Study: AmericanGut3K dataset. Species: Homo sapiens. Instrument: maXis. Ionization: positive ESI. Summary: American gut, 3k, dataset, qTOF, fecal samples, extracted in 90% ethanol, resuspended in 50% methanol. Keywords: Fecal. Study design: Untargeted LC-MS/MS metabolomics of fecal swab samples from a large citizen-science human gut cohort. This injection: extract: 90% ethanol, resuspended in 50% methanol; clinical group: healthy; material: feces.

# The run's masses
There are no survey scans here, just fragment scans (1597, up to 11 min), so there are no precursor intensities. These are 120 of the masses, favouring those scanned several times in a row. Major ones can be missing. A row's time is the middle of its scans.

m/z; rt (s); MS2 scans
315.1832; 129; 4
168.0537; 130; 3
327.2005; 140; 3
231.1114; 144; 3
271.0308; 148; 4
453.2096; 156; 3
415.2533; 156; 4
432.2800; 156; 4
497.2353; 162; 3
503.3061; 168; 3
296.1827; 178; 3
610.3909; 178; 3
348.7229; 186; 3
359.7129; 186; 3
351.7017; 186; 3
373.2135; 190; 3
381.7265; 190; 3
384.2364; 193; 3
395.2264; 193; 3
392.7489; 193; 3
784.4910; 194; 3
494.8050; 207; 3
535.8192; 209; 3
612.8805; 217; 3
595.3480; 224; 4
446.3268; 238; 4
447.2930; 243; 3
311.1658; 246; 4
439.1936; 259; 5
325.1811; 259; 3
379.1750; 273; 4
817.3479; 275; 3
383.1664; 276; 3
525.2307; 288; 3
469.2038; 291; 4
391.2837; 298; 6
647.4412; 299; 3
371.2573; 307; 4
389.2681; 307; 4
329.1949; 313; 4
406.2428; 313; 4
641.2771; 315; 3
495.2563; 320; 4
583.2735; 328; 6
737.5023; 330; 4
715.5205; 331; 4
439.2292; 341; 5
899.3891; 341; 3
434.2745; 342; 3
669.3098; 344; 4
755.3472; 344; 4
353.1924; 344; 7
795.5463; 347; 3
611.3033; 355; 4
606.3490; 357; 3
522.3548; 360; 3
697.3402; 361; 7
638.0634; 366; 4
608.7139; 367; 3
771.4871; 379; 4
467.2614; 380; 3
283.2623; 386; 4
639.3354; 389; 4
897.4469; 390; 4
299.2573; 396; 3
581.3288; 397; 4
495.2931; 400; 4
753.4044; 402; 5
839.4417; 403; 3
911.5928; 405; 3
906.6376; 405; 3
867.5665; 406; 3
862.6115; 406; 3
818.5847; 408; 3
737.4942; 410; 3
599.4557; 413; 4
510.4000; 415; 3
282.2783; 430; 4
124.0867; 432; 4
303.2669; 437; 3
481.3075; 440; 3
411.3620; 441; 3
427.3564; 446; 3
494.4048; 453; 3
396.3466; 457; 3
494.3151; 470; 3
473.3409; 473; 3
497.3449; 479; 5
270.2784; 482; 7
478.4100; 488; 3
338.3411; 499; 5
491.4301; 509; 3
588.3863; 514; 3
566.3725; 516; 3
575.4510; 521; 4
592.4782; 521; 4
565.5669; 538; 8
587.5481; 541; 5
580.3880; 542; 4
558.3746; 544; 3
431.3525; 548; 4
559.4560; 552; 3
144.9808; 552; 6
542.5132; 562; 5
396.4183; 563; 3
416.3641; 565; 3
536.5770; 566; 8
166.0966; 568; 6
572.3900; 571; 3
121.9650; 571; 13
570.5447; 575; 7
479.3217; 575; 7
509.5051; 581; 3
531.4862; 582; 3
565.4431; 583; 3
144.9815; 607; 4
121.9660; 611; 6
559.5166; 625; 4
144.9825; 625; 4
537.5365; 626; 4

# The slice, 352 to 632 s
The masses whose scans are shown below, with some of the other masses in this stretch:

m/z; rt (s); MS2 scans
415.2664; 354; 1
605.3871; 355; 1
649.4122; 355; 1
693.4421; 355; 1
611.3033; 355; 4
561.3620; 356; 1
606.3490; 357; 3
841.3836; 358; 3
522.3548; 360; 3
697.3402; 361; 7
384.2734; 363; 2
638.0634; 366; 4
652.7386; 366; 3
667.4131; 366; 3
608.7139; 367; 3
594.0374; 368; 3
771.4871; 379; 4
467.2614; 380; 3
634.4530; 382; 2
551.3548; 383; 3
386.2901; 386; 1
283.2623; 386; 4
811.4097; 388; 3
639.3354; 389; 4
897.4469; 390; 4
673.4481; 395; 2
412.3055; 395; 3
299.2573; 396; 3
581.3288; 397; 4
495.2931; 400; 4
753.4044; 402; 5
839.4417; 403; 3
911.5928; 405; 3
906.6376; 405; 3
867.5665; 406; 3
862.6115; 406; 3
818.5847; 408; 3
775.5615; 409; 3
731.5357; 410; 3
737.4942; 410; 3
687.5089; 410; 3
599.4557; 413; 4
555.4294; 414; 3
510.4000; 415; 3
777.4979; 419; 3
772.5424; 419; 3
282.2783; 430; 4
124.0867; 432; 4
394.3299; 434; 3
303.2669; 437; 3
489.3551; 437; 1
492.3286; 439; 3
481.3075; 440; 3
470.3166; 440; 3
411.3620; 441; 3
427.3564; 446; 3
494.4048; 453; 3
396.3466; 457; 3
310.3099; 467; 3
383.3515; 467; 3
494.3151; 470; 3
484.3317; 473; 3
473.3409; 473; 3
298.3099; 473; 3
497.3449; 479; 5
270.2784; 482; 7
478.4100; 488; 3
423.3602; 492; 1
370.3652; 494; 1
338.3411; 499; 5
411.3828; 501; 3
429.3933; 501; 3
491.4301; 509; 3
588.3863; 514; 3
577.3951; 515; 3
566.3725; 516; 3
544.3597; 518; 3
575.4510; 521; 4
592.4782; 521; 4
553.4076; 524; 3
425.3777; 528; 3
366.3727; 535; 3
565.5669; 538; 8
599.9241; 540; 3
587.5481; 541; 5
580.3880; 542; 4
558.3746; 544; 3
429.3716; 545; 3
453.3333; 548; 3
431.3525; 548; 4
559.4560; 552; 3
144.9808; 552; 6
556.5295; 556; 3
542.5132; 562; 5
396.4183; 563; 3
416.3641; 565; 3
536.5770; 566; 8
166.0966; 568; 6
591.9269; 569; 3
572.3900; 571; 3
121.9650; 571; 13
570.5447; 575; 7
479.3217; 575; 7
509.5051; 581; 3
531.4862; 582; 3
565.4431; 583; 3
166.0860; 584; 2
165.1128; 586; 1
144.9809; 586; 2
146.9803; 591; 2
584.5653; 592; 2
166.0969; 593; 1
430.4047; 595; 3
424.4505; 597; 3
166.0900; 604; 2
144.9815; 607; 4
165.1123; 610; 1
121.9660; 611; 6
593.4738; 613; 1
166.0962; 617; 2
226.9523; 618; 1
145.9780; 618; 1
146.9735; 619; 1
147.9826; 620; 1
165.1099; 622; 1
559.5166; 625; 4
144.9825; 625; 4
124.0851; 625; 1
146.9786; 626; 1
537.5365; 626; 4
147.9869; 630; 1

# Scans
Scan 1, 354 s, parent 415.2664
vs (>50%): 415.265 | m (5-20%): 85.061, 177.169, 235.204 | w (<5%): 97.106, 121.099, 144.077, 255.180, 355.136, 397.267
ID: Tentative composition C22H39O7+. A better scan would help confirm this.

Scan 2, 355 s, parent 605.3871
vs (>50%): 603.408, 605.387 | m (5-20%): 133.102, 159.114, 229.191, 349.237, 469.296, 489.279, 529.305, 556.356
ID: Ion formula C29H58NaO11+; adduct and structure open. Another ion of the same compound would help confirm this.

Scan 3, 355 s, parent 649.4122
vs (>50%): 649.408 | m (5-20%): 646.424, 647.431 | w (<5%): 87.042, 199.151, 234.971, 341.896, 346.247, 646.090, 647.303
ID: Ion formula C31H62NaO12+; adduct and structure open. Another ion of the same compound would help confirm this.

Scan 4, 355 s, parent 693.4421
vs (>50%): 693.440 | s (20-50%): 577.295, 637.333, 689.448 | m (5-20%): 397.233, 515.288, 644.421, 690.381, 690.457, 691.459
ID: Unknown.

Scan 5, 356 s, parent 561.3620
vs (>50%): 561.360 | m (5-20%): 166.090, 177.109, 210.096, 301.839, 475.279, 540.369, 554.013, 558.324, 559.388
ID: Ion formula C27H54NaO10+; adduct and structure open. Another ion of the same compound would help confirm this.

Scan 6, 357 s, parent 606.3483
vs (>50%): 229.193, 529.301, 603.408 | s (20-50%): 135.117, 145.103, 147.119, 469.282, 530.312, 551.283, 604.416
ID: Tentative composition C29H52NO12+.

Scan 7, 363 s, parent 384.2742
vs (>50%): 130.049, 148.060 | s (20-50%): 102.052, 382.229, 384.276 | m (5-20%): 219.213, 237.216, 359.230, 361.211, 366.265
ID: A weak lead: FA 16:1 amide of glutamic acid, C21H37NO5, [M+H]+. Estimated probability 0.58.
Peak formulas, by exact mass: 384.276 precursor; 148.060 C5H10NO4+; 130.049 C5H8NO3+

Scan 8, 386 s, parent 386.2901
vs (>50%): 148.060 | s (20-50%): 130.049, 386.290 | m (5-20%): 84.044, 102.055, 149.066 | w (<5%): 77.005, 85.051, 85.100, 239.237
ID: [M+H]+ of C21H39NO5; probably N-Palmitoyl glutamic acid, CCCCCCCCCCCCCCCC(=O)NC(CCC(=O)O)C(=O)O or a near isomer. Estimated probability 0.88. Class: Carboxylic acids and derivatives.
Peak formulas, by exact mass: 386.290 precursor; 239.237 C16H31O+ (loss of C5H9NO4); 148.060 C5H10NO4+; 130.049 C5H8NO3+; 102.055 C4H8NO2+; 85.100 C6H13+; 84.044 C4H6NO+

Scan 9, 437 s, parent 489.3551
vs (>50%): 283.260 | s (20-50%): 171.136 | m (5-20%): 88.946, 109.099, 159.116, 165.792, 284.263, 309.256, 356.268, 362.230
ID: Tentative composition C30H49O5+. A better scan would help confirm this. Estimated probability 0.81.
Peak formulas, by exact mass: 309.256 C23H33+ (loss of C7H16O5); 283.260 C18H35O2+; 171.136 C10H19O2+; 159.116 C12H15+

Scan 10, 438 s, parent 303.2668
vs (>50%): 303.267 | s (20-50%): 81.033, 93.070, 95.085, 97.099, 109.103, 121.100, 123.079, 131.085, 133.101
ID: Tentative composition C21H35O+. Estimated probability 0.81.
Peak formulas, by exact mass: 303.267 precursor; 133.101 C10H13+ (loss of C11H22O); 131.085 C10H11+ (loss of C11H24O); 123.079 C8H11O+ (loss of C13H24); 121.100 C9H13+ (loss of C12H22O); 95.085 C7H11+; 93.070 C7H9+; 81.033 C5H5O+
Chance of each structure for C21H34O [M+H]+: CCC1C(=O)CC2C3CCC4CCCCC4(C)C3CCC12C, p=4%; CCC1CCC2C3CCC4CCCC(=O)C4(C)C3CCC12C, p=4%; CCC1CCC2C3CCC4CC(=O)CCC4(C)C3CCC12C, p=3%; not listed, p=89%

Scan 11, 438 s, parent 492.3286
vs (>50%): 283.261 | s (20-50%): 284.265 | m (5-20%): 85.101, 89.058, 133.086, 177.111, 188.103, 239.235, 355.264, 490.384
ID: Tentative composition C28H46NO6+. A better scan would help confirm this. Estimated probability 0.67.
Peak formulas, by exact mass: 283.261 C18H35O2+; 239.235 C16H31O+; 85.101 C6H13+

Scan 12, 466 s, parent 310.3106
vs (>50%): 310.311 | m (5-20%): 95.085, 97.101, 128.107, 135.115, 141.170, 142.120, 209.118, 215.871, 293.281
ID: Ion formula C20H40NO+; adduct and structure open. Estimated probability 0.98.
Peak formulas, by exact mass: 310.311 precursor; 293.281 C20H37O+ (loss of NH3); 135.115 C10H15+; 128.107 C7H14NO+ (loss of C13H26); 97.101 C7H13+; 95.085 C7H11+

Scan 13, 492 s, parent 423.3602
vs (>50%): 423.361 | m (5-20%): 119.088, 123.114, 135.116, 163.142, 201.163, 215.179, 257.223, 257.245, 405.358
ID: Tentative composition C30H47O+. A better scan would help confirm this.

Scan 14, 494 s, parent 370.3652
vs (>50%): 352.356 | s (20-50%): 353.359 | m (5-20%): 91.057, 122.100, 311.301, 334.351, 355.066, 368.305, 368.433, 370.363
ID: Tentative composition C23H48NO2+. A better scan would help confirm this. Estimated probability 0.85.
Peak formulas, by exact mass: 370.363 precursor; 352.356 C23H46NO+ (loss of H2O)

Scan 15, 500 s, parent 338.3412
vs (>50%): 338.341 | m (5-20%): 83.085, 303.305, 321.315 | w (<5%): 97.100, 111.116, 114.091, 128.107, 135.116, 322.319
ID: Lipid FA 22:1 amide (C22H43NO, [M+H]+), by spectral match. Class: fatty acid amide.
Peak formulas, by exact mass: 338.341 precursor; 321.315 C22H41O+ (loss of NH3); 303.305 C22H39+ (loss of H2O + NH3); 135.116 C10H15+; 128.107 C7H14NO+; 114.091 C6H12NO+; 111.116 C8H15+; 97.100 C7H13+; 83.085 C6H11+

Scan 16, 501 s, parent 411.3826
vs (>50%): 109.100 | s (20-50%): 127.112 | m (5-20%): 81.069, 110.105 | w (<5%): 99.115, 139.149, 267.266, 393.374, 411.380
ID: Ion formula C26H51O3+; adduct and structure open. Estimated probability 1.00. Class: Fatty Acyls.
Peak formulas, by exact mass: 411.380 precursor; 127.112 C8H15O+; 109.100 C8H13+; 81.069 C6H9+

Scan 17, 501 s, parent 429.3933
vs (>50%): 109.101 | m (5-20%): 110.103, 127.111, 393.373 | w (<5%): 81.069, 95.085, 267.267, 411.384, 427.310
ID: C26H53O4+; most likely C26H52O4 as [M+H]+. No structure assigned. Estimated probability 0.98. Class: Fatty Acyls.
Peak formulas, by exact mass: 127.111 C8H15O+; 109.101 C8H13+

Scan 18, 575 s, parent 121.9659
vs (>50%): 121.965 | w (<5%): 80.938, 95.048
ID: Likely inorganic or metal-containing ion. A better scan would help confirm this. Estimated probability 0.63.

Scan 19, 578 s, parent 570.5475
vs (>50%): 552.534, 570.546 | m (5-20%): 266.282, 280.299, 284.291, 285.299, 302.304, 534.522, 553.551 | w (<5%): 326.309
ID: C35H72NO4+; most likely C35H71NO4 as [M+H]+. No structure assigned. Estimated probability 0.83. Class: Sphingolipids.
Peak formulas, by exact mass: 570.546 precursor; 552.534 C35H70NO3+ (loss of H2O); 534.522 C35H68NO2+ (loss of 2 H2O); 302.304 C18H40NO2+; 284.291 C18H38NO+; 280.299 C19H38N+; 266.282 C18H36N+

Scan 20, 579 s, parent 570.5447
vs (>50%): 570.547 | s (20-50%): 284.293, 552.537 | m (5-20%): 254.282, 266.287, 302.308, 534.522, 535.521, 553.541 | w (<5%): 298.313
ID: Mass differences fit 2 H2O to 534.522.

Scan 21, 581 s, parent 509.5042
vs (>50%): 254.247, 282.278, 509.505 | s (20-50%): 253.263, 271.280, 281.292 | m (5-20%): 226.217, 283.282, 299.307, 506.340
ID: Candidate ion formulas, none certain: C32H65N2O2+, score 0.65. Top candidate: [M+H]+ of C32H64N2O2. Assuming C32H65N2O2+: fragment formulas: 282.278 C18H36NO+, 281.292 C18H37N2+, 254.247 C16H32NO+, 253.263 C16H33N2+.

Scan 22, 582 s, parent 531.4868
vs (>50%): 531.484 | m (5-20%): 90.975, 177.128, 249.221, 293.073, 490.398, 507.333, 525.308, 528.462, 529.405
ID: Ion formula C32H64N2NaO2+; adduct and structure open. Another ion of the same compound would help confirm this.

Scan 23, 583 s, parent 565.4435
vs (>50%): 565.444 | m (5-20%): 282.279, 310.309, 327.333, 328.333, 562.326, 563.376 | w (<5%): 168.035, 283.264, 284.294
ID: Tentative composition C32H62NaO6+. Another ion of the same compound would help confirm this.

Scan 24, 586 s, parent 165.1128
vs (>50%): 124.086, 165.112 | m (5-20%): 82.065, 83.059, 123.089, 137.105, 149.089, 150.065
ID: Tentative composition C8H13N4+. Estimated probability 0.85.
Peak formulas, by exact mass: 165.112 precursor; 124.086 C6H10N3+ (loss of C2H3N); 83.059 C4H7N2+ (loss of C4H6N2); 82.065 C5H8N+ (loss of C3H5N3)

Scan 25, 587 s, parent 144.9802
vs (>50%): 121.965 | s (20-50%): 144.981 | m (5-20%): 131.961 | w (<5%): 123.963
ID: Likely inorganic or metal-containing ion. Estimated probability 0.80.

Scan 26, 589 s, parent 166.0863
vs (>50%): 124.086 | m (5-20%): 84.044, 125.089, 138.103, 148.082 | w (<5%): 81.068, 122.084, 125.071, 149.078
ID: Tentative composition C9H12NO2+. This spectrum alone may not be enough to confirm it.

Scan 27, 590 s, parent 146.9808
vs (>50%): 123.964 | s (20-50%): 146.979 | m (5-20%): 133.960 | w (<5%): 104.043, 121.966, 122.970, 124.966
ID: Likely inorganic or metal-containing ion. Estimated probability 0.80.

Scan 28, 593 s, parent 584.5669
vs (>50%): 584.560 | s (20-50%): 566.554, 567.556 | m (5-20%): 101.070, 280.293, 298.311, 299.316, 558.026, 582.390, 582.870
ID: Mass differences fit H2O to 566.554. Fragments with one fitting formula: 101.070 C4H9N2O+.

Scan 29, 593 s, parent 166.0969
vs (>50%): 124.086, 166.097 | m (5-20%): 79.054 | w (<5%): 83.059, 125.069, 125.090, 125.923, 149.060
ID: Tentative composition C8H12N3O+. Estimated probability 0.63.
Peak formulas, by exact mass: 166.097 precursor; 125.069 C6H9N2O+ (loss of C2H3N); 124.086 C6H10N3+ (loss of C2H2O); 79.054 C6H7+ (loss of C2H5N3O)

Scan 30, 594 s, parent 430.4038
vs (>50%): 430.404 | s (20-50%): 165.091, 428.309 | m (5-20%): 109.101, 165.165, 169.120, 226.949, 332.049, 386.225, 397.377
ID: Tentative composition C29H52NO+. A better scan would help confirm this.

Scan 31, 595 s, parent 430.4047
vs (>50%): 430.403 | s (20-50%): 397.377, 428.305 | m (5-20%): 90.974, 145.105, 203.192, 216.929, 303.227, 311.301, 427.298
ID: Tentative composition C29H52NO+. A better scan would help confirm this.

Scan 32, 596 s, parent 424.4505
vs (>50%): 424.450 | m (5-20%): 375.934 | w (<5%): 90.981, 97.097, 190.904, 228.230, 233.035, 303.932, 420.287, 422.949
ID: Tentative composition C28H58NO+. A better scan would help confirm this.

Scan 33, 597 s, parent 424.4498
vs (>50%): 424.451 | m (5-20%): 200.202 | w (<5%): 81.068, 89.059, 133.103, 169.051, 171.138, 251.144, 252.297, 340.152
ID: Tentative composition C28H58NO+. A better scan would help confirm this.

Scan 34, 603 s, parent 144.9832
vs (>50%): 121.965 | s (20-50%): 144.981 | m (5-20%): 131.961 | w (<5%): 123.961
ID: Tentative composition C5H2N2NaS+. A better scan would help confirm this. Some main peaks are unassigned, so the spectrum may be mixed.

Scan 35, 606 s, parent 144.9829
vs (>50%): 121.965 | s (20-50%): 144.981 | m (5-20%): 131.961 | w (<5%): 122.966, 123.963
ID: Tentative composition C5H2N2NaS+. This spectrum alone may not be enough to confirm it. Some main peaks are unassigned, so the spectrum may be mixed.

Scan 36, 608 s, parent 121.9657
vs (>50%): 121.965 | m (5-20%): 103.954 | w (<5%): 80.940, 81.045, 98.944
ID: Likely inorganic or metal-containing ion. Estimated probability 0.80.

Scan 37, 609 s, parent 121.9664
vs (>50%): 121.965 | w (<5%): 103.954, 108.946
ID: Likely inorganic or metal-containing ion. A better scan would help confirm this. Estimated probability 0.56.

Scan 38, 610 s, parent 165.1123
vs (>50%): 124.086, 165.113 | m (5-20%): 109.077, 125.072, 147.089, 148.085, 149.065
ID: Mass differences fit NH3 to 148.085. Fragments with one fitting formula: 148.085 C8H10N3+, 124.086 C6H10N3+.

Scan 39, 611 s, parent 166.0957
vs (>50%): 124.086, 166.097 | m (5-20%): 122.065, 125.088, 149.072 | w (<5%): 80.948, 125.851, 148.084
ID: Candidate ion formulas, none certain: C6H13N3NaO+, score 0.11.

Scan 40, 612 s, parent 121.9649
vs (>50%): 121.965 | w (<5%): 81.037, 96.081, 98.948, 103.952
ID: Likely inorganic or metal-containing ion. Estimated probability 0.80.

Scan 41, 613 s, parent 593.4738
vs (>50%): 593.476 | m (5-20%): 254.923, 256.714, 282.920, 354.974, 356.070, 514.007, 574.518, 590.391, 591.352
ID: Tentative composition C36H65O6+. A better scan would help confirm this.

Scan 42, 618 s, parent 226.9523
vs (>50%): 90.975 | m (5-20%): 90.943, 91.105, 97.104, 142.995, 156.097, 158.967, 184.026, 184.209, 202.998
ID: Likely salt cluster ion. Estimated probability 0.97.

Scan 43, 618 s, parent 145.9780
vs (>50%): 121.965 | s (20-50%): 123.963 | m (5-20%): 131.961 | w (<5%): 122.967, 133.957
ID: Likely inorganic or metal-containing ion. Estimated probability 0.80.

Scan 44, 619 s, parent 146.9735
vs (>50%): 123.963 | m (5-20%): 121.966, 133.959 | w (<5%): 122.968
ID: Likely inorganic or metal-containing ion. Estimated probability 0.80.

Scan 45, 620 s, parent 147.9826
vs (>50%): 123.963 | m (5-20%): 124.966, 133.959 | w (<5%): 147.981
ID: Likely inorganic or metal-containing ion. Estimated probability 0.80.

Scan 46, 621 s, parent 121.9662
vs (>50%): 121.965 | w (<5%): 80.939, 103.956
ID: Likely inorganic or metal-containing ion. A better scan would help confirm this. Estimated probability 0.69.

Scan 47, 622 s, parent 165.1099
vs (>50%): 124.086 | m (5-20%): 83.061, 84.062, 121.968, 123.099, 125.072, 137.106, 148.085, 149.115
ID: Mass differences fit C2H2O to 123.099. Fragments with one fitting formula: 148.085 C8H10N3+, 83.061 C4H7N2+.

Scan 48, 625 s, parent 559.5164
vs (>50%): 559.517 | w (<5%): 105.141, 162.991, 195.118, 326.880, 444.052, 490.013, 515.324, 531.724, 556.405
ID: Tentative composition C34H68N2NaO2+. Another ion of the same compound would help confirm this.

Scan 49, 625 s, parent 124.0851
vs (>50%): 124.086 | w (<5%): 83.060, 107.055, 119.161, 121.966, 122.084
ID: Ion formula C6H10N3+; adduct and structure open.

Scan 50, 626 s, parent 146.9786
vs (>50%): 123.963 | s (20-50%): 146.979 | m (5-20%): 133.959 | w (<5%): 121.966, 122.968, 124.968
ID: Likely inorganic or metal-containing ion. Estimated probability 0.80.

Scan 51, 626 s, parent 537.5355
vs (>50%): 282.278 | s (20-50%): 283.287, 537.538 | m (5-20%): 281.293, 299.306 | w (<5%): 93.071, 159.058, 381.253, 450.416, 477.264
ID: [M+H]+ of C34H68N2O2; a weak lead is N-[2-(hexadecanoylamino)ethyl]hexadecanamide, CCCCCCCCCCCCCCCC(=O)NCCNC(=O)CCCCCCCCCCCCCCC or something close to it. Estimated probability 0.59. Class: Fatty Acyls. A better scan would help confirm this.
Peak formulas, by exact mass: 537.538 precursor; 282.278 C18H36NO+; 281.293 C18H37N2+

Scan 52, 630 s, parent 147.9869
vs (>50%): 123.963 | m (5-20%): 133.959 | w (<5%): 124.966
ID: Likely inorganic or metal-containing ion. Estimated probability 0.80.

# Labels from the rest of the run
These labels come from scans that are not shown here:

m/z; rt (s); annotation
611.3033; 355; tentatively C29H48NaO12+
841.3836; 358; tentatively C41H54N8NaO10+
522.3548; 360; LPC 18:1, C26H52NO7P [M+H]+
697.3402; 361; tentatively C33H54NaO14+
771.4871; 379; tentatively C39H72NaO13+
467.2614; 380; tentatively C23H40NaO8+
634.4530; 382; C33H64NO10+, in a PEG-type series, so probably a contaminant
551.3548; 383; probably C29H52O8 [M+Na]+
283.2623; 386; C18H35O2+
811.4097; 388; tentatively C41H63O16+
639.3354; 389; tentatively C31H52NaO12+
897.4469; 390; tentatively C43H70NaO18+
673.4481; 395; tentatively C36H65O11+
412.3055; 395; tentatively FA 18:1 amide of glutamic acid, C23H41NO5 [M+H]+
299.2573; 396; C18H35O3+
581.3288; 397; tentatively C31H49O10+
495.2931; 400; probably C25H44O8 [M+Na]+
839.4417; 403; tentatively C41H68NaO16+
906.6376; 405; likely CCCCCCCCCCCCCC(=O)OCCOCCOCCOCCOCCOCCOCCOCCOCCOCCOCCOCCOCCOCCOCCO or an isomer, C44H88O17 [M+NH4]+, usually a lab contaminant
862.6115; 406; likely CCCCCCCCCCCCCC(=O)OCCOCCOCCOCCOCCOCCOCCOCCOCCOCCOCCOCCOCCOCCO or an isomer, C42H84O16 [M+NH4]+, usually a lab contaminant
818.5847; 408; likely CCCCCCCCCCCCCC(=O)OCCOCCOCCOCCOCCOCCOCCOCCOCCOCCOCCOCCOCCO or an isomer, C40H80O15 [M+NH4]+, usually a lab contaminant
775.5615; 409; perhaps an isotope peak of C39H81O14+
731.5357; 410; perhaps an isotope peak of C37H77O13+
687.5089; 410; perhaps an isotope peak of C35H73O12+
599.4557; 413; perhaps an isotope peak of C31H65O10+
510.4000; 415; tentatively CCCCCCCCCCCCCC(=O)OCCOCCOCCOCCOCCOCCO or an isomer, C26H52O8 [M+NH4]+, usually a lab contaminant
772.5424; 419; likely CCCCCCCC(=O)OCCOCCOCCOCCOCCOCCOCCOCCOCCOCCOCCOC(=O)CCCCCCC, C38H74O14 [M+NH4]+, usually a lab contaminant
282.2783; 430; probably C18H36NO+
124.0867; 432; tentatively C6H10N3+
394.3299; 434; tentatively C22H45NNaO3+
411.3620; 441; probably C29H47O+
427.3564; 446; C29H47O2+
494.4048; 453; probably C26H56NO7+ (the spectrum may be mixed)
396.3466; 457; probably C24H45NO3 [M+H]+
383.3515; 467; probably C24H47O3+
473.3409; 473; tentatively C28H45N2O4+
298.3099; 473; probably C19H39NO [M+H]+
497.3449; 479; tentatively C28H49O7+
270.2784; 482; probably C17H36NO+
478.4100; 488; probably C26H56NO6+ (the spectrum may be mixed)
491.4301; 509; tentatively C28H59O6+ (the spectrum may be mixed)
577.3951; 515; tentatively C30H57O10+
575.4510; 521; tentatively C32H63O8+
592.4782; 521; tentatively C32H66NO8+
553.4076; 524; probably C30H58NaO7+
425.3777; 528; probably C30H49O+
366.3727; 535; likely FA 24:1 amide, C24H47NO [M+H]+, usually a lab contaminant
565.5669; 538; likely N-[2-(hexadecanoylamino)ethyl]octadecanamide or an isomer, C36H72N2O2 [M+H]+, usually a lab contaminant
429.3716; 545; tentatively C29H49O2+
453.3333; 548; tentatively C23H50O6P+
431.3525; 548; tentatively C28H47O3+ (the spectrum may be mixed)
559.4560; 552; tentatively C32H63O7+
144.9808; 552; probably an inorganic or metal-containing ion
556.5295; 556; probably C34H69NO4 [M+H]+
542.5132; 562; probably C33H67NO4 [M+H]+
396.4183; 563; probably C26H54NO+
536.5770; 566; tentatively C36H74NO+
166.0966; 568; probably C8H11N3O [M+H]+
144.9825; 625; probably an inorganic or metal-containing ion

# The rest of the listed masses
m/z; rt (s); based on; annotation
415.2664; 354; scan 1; tentatively C22H39O7+
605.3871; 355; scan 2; probably C29H58NaO11+, in a PEG-type series, so probably a contaminant
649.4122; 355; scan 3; probably C31H62NaO12+, in a PEG-type series, so probably a contaminant
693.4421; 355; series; likely an ethoxylated polymer, in a series with steps of C2H4O
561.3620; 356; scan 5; probably C27H54NaO10+, in a PEG-type series, so probably a contaminant
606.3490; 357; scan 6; tentatively C29H52NO12+
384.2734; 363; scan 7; tentatively FA 16:1 amide of glutamic acid, C21H37NO5 [M+H]+
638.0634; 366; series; likely an ethoxylated polymer, in a series with steps of C2H4O
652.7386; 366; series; likely an ethoxylated polymer, in a series with steps of C2H4O
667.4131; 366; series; likely an ethoxylated polymer, in a series with steps of C2H4O
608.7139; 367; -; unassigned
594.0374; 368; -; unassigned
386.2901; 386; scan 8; likely N-Palmitoyl glutamic acid or an isomer, C21H39NO5 [M+H]+
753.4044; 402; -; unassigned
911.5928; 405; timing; probably [M+Na]+ of the molecule that gives 906.6376 (C44H88O17), usually a lab contaminant
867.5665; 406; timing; probably [M+Na]+ of the molecule that gives 862.6115 (C42H84O16), usually a lab contaminant
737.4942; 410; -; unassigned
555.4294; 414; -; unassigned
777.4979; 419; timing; probably [M+Na]+ of the molecule that gives 772.5424 (C38H74O14), usually a lab contaminant
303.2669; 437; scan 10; tentatively C21H35O+
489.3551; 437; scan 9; tentatively C30H49O5+
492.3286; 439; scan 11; tentatively C28H46NO6+
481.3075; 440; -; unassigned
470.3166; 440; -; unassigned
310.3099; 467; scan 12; C20H40NO+
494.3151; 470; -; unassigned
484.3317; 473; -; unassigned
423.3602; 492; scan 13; tentatively C30H47O+
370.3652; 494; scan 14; tentatively C23H48NO2+
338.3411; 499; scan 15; putatively FA 22:1 amide, C22H43NO [M+H]+, usually a lab contaminant
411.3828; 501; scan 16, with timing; probably [M+H-H2O]+ of the molecule that gives 429.3933 (C26H52O4)
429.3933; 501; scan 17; probably C26H52O4 [M+H]+
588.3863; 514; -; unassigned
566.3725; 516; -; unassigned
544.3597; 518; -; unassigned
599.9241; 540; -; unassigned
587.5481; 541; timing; probably [M+Na]+ of the molecule that gives 565.5669 (likely N-[2-(hexadecanoylamino)ethyl]octadecanamide or an isomer), usually a lab contaminant
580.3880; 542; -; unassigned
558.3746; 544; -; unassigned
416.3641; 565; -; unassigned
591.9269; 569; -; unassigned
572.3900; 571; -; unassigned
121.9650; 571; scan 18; probably an inorganic or metal-containing ion
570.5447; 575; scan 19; probably C35H71NO4 [M+H]+
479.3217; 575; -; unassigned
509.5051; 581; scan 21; unassigned
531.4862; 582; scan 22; probably C32H64N2NaO2+
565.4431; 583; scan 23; tentatively C32H62NaO6+
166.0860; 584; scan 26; tentatively C9H12NO2+
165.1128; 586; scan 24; tentatively C8H13N4+
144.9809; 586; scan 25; probably an inorganic or metal-containing ion
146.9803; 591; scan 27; probably an inorganic or metal-containing ion
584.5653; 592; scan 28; unassigned
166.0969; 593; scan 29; tentatively C8H12N3O+
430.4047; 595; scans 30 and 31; tentatively C29H52NO+
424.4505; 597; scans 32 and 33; tentatively C28H58NO+
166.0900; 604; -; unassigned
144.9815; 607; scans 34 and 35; tentatively C5H2N2NaS+ (the spectrum may be mixed)
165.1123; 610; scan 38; unassigned
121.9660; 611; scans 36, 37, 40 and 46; probably an inorganic or metal-containing ion
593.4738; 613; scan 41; tentatively C36H65O6+
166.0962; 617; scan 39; unassigned
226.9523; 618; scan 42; probably a salt cluster ion
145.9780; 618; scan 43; probably an inorganic or metal-containing ion
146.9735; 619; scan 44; probably an inorganic or metal-containing ion
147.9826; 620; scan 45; probably an inorganic or metal-containing ion
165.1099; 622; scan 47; unassigned
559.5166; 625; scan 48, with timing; probably [M+Na]+ of the molecule that gives 537.5365 (tentatively N-[2-(hexadecanoylamino)ethyl]hexadecanamide or an isomer), usually a lab contaminant
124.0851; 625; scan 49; probably C6H10N3+
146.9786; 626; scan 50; probably an inorganic or metal-containing ion
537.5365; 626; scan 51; tentatively N-[2-(hexadecanoylamino)ethyl]hexadecanamide or an isomer, C34H68N2O2 [M+H]+, usually a lab contaminant
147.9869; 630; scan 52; probably an inorganic or metal-containing ion

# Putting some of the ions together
- At 405 s, 2 masses probably come from one molecule, likely CCCCCCCCCCCCCC(=O)OCCOCCOCCOCCOCCOCCOCCOCCOCCOCCOCCOCCOCCOCCOCCO or an isomer (C44H88O17), usually a lab contaminant: 906.6376 [M+NH4]+ and 911.5928 [M+Na]+.
- At 406 s, 2 masses probably come from one molecule, likely CCCCCCCCCCCCCC(=O)OCCOCCOCCOCCOCCOCCOCCOCCOCCOCCOCCOCCOCCOCCO or an isomer (C42H84O16), usually a lab contaminant: 862.6115 [M+NH4]+ and 867.5665 [M+Na]+.
- At 419 s, 2 masses probably come from one molecule, likely CCCCCCCC(=O)OCCOCCOCCOCCOCCOCCOCCOCCOCCOCCOCCOC(=O)CCCCCCC (C38H74O14), usually a lab contaminant: 772.5424 [M+NH4]+ and 777.4979 [M+Na]+.
- At 501 s, 2 masses probably come from one molecule, C26H52O4: 429.3933 [M+H]+ and 411.3828 [M+H-H2O]+.
- At 538 s, 2 masses probably come from one molecule, likely N-[2-(hexadecanoylamino)ethyl]octadecanamide or an isomer (C36H72N2O2), usually a lab contaminant: 565.5669 [M+H]+ and 587.5481 [M+Na]+.
- At 626 s, 2 masses probably come from one molecule, tentatively N-[2-(hexadecanoylamino)ethyl]hexadecanamide or an isomer (C34H68N2O2), usually a lab contaminant: 537.5365 [M+H]+ and 559.5166 [M+Na]+.